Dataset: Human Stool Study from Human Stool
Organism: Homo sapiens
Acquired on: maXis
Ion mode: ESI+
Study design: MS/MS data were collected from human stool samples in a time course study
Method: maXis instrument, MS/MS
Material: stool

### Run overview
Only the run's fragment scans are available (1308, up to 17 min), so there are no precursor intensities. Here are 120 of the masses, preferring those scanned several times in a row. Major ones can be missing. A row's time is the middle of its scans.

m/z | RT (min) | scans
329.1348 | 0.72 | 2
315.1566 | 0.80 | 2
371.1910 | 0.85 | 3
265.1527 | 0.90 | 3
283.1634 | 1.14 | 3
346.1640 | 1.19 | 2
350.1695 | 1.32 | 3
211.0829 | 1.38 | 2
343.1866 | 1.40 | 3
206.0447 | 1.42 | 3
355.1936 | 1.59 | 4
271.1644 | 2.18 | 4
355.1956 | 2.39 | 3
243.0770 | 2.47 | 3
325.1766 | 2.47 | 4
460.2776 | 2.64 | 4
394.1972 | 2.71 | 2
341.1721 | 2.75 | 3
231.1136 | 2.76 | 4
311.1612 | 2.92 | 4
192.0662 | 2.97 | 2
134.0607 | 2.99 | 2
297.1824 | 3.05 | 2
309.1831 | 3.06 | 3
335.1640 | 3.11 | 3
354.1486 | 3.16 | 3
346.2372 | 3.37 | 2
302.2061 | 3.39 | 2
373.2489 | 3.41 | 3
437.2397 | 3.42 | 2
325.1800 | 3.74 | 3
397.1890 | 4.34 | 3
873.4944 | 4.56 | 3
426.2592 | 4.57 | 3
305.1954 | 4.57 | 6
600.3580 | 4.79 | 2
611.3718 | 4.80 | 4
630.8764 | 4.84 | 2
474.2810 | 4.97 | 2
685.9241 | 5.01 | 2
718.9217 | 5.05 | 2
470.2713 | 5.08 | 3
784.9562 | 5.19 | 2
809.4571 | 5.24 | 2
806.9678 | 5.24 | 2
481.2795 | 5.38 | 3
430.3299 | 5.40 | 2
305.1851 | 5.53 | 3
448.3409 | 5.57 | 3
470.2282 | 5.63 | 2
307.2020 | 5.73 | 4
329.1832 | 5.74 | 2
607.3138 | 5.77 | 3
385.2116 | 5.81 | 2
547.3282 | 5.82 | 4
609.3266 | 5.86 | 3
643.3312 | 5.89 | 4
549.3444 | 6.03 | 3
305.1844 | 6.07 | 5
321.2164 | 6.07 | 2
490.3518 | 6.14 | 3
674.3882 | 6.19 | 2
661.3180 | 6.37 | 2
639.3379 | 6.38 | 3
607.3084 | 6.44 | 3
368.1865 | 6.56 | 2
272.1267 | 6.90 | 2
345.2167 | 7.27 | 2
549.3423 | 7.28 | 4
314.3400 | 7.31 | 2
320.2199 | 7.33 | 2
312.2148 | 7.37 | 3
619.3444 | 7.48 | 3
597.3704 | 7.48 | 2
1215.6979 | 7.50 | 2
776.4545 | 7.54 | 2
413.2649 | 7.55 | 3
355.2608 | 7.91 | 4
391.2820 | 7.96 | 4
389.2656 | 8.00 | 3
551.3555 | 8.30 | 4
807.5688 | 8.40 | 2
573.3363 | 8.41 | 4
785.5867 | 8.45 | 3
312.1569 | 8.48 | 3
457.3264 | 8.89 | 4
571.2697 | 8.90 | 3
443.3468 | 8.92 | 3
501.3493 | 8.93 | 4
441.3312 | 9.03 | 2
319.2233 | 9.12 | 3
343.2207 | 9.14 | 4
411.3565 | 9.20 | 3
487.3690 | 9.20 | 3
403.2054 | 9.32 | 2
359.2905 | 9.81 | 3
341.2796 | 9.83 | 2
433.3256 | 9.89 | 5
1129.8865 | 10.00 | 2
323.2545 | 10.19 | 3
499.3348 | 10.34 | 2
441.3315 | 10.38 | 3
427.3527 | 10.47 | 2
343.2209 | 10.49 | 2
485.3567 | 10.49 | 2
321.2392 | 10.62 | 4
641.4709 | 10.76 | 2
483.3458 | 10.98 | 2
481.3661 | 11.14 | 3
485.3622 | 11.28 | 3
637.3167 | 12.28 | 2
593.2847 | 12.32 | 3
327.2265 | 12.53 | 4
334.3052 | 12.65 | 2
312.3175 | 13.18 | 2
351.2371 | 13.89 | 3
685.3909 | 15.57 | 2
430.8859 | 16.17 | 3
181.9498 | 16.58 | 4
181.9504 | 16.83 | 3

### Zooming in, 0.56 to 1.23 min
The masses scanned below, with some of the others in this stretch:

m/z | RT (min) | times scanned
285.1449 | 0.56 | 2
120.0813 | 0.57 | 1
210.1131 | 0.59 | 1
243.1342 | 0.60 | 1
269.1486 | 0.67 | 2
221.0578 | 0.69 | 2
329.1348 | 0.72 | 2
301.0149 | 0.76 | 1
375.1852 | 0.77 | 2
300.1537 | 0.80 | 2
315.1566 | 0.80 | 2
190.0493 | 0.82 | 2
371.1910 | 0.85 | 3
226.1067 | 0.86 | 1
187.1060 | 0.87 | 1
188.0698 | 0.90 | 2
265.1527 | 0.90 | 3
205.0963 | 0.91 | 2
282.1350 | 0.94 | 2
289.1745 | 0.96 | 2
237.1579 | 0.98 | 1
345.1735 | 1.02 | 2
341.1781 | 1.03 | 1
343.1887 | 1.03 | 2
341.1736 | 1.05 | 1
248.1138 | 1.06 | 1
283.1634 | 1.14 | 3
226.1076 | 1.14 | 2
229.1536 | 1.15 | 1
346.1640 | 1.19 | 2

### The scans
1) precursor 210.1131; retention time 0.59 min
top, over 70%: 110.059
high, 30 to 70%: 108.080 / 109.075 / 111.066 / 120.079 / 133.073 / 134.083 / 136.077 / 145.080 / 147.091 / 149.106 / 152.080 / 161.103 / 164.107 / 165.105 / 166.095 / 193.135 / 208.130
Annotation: Precursor loses CH2O2 to 164.107. Small ions: 149.106 C9H13N2+, 108.080 C7H10N+.

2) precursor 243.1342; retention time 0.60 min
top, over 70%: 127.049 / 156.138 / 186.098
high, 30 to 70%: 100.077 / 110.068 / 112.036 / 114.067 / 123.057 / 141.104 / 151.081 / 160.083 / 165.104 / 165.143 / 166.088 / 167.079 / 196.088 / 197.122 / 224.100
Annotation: Ion formula probably C11H19N2O4+. This scan alone may not settle the call.

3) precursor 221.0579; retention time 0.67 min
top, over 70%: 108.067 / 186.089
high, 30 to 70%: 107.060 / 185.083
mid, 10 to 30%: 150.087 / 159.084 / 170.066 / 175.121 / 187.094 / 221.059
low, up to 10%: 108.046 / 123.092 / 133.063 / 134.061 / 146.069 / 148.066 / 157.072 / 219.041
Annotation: Ion C10H10ClN4+, likely [M+H]+ of C10H9ClN4; structure open. Confidence 0.77.
Peaks: 107.060 = C6H7N2+; 108.067 = C6H8N2+•; 186.089 = C10H10N4+•; 221.059 = precursor

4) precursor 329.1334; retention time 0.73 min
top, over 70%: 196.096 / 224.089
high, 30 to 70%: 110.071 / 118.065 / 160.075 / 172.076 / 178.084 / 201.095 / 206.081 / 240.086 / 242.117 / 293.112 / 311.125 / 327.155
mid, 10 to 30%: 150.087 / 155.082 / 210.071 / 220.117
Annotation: The ion is C14H21N2O7+. This scan alone may not settle the call.

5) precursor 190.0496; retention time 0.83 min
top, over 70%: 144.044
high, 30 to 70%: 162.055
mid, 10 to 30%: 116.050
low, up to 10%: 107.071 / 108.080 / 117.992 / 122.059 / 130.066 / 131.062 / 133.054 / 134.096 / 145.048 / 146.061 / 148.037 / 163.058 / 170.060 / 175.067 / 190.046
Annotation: Ion C10H8NO3+, likely [M+H]+ of C10H7NO3; structure open. Confidence 0.94.
Chance of each structure for C10H7NO3 [M+H]+: Kynurenic acid, O=C(O)c1cc(=O)c2ccccc2[nH]1 0.36; 8-hydroxy-2-quinolinecarboxylic acid, O=C(O)c1ccc2cccc(O)c2n1 0.05; not listed 0.59
Peaks: 144.044 = C9H6NO+ (CH2O2 lost); 162.055 = C9H8NO2+ (CO lost)

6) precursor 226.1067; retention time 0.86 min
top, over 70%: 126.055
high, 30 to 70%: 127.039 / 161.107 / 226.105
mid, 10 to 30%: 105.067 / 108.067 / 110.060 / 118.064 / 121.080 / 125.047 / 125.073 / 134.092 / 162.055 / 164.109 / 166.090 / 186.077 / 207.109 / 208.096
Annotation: Ion C11H16NO4+, likely [M+H]+ of C11H15NO4; structure open. This scan alone may not settle the call. Confidence 0.71.
Peaks: 110.060 = C6H8NO+; 118.064 = C8H8N+; 125.047 = C6H7NO2+•; 126.055 = C6H8NO2+; 127.039 = C6H7O3+ (C5H9NO lost); 162.055 = C9H8NO2+; 208.096 = C11H14NO3+ (H2O lost); 226.105 = precursor

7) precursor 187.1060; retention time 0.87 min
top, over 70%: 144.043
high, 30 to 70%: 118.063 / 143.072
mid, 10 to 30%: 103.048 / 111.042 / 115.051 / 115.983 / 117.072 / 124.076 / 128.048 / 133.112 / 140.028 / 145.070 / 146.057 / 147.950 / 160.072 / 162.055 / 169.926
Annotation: Small ions: 103.048 C3H7N2O2+.

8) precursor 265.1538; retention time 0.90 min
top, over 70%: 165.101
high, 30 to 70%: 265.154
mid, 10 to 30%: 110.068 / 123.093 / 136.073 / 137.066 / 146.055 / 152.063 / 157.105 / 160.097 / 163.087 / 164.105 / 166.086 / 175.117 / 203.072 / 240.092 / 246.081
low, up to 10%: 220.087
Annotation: Ion formula probably C14H21N2O3+.

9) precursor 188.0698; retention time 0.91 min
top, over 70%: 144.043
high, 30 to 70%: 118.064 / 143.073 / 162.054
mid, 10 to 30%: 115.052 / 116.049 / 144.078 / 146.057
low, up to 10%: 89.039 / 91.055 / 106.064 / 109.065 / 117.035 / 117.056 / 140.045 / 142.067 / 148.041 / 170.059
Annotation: The ion is C11H10NO2+. Confidence 0.96. Class: Indoles and derivatives.
Peaks: 89.039 = C7H5+ (C4H5NO2 lost); 106.064 = C7H8N+ (C4H2O2 lost); 116.049 = C8H6N+ (C3H4O2 lost); 118.064 = C8H8N+ (C3H2O2 lost); 143.073 = C10H9N+•; 144.043 = C9H6NO+ (C2H4O lost); 162.054 = C9H8NO2+ (C2H2 lost); 170.059 = C11H8NO+ (H2O lost)

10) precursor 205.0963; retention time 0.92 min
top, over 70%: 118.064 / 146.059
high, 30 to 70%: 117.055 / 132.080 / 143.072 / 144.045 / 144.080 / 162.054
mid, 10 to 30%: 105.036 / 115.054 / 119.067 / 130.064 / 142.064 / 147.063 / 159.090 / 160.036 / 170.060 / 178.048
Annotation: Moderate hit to Tryptophan, NC(Cc1c[nH]c2ccccc12)C(=O)O; C11H12N2O2 as [M+H]+. The formula is firmer than the structure. Compound class: Organoheterocyclic compounds / Indoles and derivatives.
Peaks: 115.054 = C9H7+ (C2H6N2O2 lost); 118.064 = C8H8N+ (C3H5NO2 lost); 130.064 = C9H8N+ (C2H5NO2 lost); 132.080 = C9H10N+ (C2H3NO2 lost); 142.064 = C10H8N+ (CH5NO2 lost); 143.072 = C10H9N+•; 144.080 = C10H10N+ (CH3NO2 lost); 146.059 = C9H8NO+ (C2H5NO lost); 159.090 = C10H11N2+ (CH2O2 lost)

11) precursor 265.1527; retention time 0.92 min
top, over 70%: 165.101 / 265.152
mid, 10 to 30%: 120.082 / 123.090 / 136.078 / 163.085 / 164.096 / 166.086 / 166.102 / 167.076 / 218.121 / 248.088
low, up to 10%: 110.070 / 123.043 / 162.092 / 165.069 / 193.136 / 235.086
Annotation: Ion C14H21N2O3+, likely [M+H]+ of C14H20N2O3; structure open. Confidence 0.82.
Peaks: 123.043 = C7H7O2+; 123.090 = C7H11N2+; 163.085 = C9H11N2O+; 165.069 = C13H9+; 165.101 = C9H13N2O+; 166.086 = C9H12NO2+ (C5H9NO lost); 265.152 = precursor

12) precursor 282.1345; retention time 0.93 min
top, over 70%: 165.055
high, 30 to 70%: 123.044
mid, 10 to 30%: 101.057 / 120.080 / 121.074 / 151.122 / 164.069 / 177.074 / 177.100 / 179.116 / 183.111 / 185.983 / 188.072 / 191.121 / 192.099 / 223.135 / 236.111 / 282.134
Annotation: Small ions: 151.122 C9H15N2+, 123.044 C7H7O2+, 120.080 C8H10N+.

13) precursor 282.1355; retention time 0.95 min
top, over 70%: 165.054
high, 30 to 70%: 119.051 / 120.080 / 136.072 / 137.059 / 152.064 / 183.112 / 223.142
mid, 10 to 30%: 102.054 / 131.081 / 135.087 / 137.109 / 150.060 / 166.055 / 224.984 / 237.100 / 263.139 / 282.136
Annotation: Small ions: 120.080 C8H10N+, 102.054 C4H8NO2+.

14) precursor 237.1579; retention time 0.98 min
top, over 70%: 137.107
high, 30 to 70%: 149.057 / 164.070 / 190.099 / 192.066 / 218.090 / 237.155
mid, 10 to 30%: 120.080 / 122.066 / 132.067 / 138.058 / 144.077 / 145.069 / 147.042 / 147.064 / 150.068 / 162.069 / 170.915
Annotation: Ion formula probably C13H21N2O2+. Some main peaks are unassigned, so the spectrum may be mixed.

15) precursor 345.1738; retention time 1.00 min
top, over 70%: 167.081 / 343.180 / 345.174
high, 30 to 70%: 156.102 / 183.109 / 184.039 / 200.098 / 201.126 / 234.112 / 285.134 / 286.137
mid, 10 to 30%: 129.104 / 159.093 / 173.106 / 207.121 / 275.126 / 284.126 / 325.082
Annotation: Small ions: 173.106 C11H13N2+.

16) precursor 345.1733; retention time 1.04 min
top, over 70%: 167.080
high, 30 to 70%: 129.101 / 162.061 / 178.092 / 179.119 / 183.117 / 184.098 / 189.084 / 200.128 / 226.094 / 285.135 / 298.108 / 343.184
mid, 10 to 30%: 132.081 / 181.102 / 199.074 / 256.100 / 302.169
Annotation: Precursor loses HNCO to 302.169. Small ions: 132.081 C9H10N+.

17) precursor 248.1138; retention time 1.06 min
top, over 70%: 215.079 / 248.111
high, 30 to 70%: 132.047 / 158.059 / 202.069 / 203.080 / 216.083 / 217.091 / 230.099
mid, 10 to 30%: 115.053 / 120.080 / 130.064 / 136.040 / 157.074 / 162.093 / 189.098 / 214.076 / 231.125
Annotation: Small ions: 130.064 C9H8N+, 120.080 C8H10N+, 115.053 C9H7+.

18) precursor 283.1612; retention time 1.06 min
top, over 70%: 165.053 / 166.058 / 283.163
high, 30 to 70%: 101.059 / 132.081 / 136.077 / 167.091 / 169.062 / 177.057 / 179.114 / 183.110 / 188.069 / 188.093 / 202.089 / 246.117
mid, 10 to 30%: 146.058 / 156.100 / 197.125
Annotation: Small ions: 101.059 C5H9O2+.

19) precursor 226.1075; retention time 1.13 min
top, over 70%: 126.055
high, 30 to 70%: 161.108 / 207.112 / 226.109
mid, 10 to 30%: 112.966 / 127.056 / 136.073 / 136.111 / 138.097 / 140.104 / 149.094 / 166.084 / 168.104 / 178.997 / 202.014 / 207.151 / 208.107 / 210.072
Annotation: Ion formula probably C11H16NO4+. This scan alone may not settle the call. Some main peaks are unassigned, so the spectrum may be mixed.

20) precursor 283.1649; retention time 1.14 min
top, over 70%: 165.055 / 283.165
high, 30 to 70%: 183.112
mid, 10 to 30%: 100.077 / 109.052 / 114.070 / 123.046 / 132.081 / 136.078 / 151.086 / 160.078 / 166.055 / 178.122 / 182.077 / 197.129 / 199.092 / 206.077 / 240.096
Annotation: Ranked ion formulas (unconfirmed): C14H23N2O4+ 0.15.

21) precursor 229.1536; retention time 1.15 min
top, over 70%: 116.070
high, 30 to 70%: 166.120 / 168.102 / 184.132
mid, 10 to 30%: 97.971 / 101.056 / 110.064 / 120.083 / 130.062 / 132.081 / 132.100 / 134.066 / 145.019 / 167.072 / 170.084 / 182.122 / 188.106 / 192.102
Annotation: Ion formula probably C11H21N2O3+. This scan alone may not settle the call. Some main peaks are unassigned, so the spectrum may be mixed.

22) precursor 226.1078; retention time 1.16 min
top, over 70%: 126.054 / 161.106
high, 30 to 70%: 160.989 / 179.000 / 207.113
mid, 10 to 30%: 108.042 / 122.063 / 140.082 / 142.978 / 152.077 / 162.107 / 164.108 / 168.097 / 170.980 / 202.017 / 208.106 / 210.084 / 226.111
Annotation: Small ions: 161.106 C10H13N2+.

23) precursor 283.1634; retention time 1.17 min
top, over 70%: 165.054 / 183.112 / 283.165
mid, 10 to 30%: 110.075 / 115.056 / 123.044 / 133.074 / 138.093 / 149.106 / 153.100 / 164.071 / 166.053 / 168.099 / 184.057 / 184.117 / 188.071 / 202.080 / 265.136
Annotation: Small ions: 149.106 C9H13N2+. Ranked ion formulas (unconfirmed): C14H23N2O4+ 0.11.

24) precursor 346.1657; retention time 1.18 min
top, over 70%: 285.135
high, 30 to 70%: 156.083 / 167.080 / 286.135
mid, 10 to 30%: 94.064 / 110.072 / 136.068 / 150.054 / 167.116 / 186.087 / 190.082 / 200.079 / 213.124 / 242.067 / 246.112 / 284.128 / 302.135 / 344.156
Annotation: Small ions: 94.064 C6H8N+.

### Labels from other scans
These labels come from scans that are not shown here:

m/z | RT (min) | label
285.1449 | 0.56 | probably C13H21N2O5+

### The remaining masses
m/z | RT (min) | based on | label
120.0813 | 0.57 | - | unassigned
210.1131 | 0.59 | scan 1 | unassigned
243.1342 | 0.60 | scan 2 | tentatively C11H19N2O4+
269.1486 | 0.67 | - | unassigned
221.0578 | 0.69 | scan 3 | probably C10H9ClN4 [M+H]+
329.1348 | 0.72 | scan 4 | probably C14H21N2O7+
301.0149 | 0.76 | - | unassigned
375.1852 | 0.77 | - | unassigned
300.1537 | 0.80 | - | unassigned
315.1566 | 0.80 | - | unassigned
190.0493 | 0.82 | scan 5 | probably C10H7NO3 [M+H]+
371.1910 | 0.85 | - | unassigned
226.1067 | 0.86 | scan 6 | probably C11H15NO4 [M+H]+
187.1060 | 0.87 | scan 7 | unassigned
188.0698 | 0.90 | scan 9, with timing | probably [M+H-NH3]+ of the molecule that gives 205.0963 (tentatively Tryptophan or an isomer)
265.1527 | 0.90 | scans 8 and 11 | probably C14H20N2O3 [M+H]+
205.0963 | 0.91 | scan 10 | tentatively Tryptophan or an isomer, C11H12N2O2 [M+H]+
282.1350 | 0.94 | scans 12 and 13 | unassigned
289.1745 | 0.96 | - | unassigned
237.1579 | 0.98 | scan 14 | tentatively C13H21N2O2+ (the spectrum may be mixed)
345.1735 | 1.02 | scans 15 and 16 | unassigned
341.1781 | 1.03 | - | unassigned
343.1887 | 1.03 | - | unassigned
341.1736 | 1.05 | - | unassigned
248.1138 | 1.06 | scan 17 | unassigned
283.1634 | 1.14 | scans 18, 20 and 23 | unassigned
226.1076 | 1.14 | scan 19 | tentatively C11H16NO4+ (the spectrum may be mixed)
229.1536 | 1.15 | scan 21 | tentatively C11H21N2O3+ (the spectrum may be mixed)
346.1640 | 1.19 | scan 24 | unassigned

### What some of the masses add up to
- At 0.91 min, 2 masses probably come from one molecule, tentatively Tryptophan or an isomer (C11H12N2O2): 205.0963 [M+H]+ and 188.0698 [M+H-NH3]+.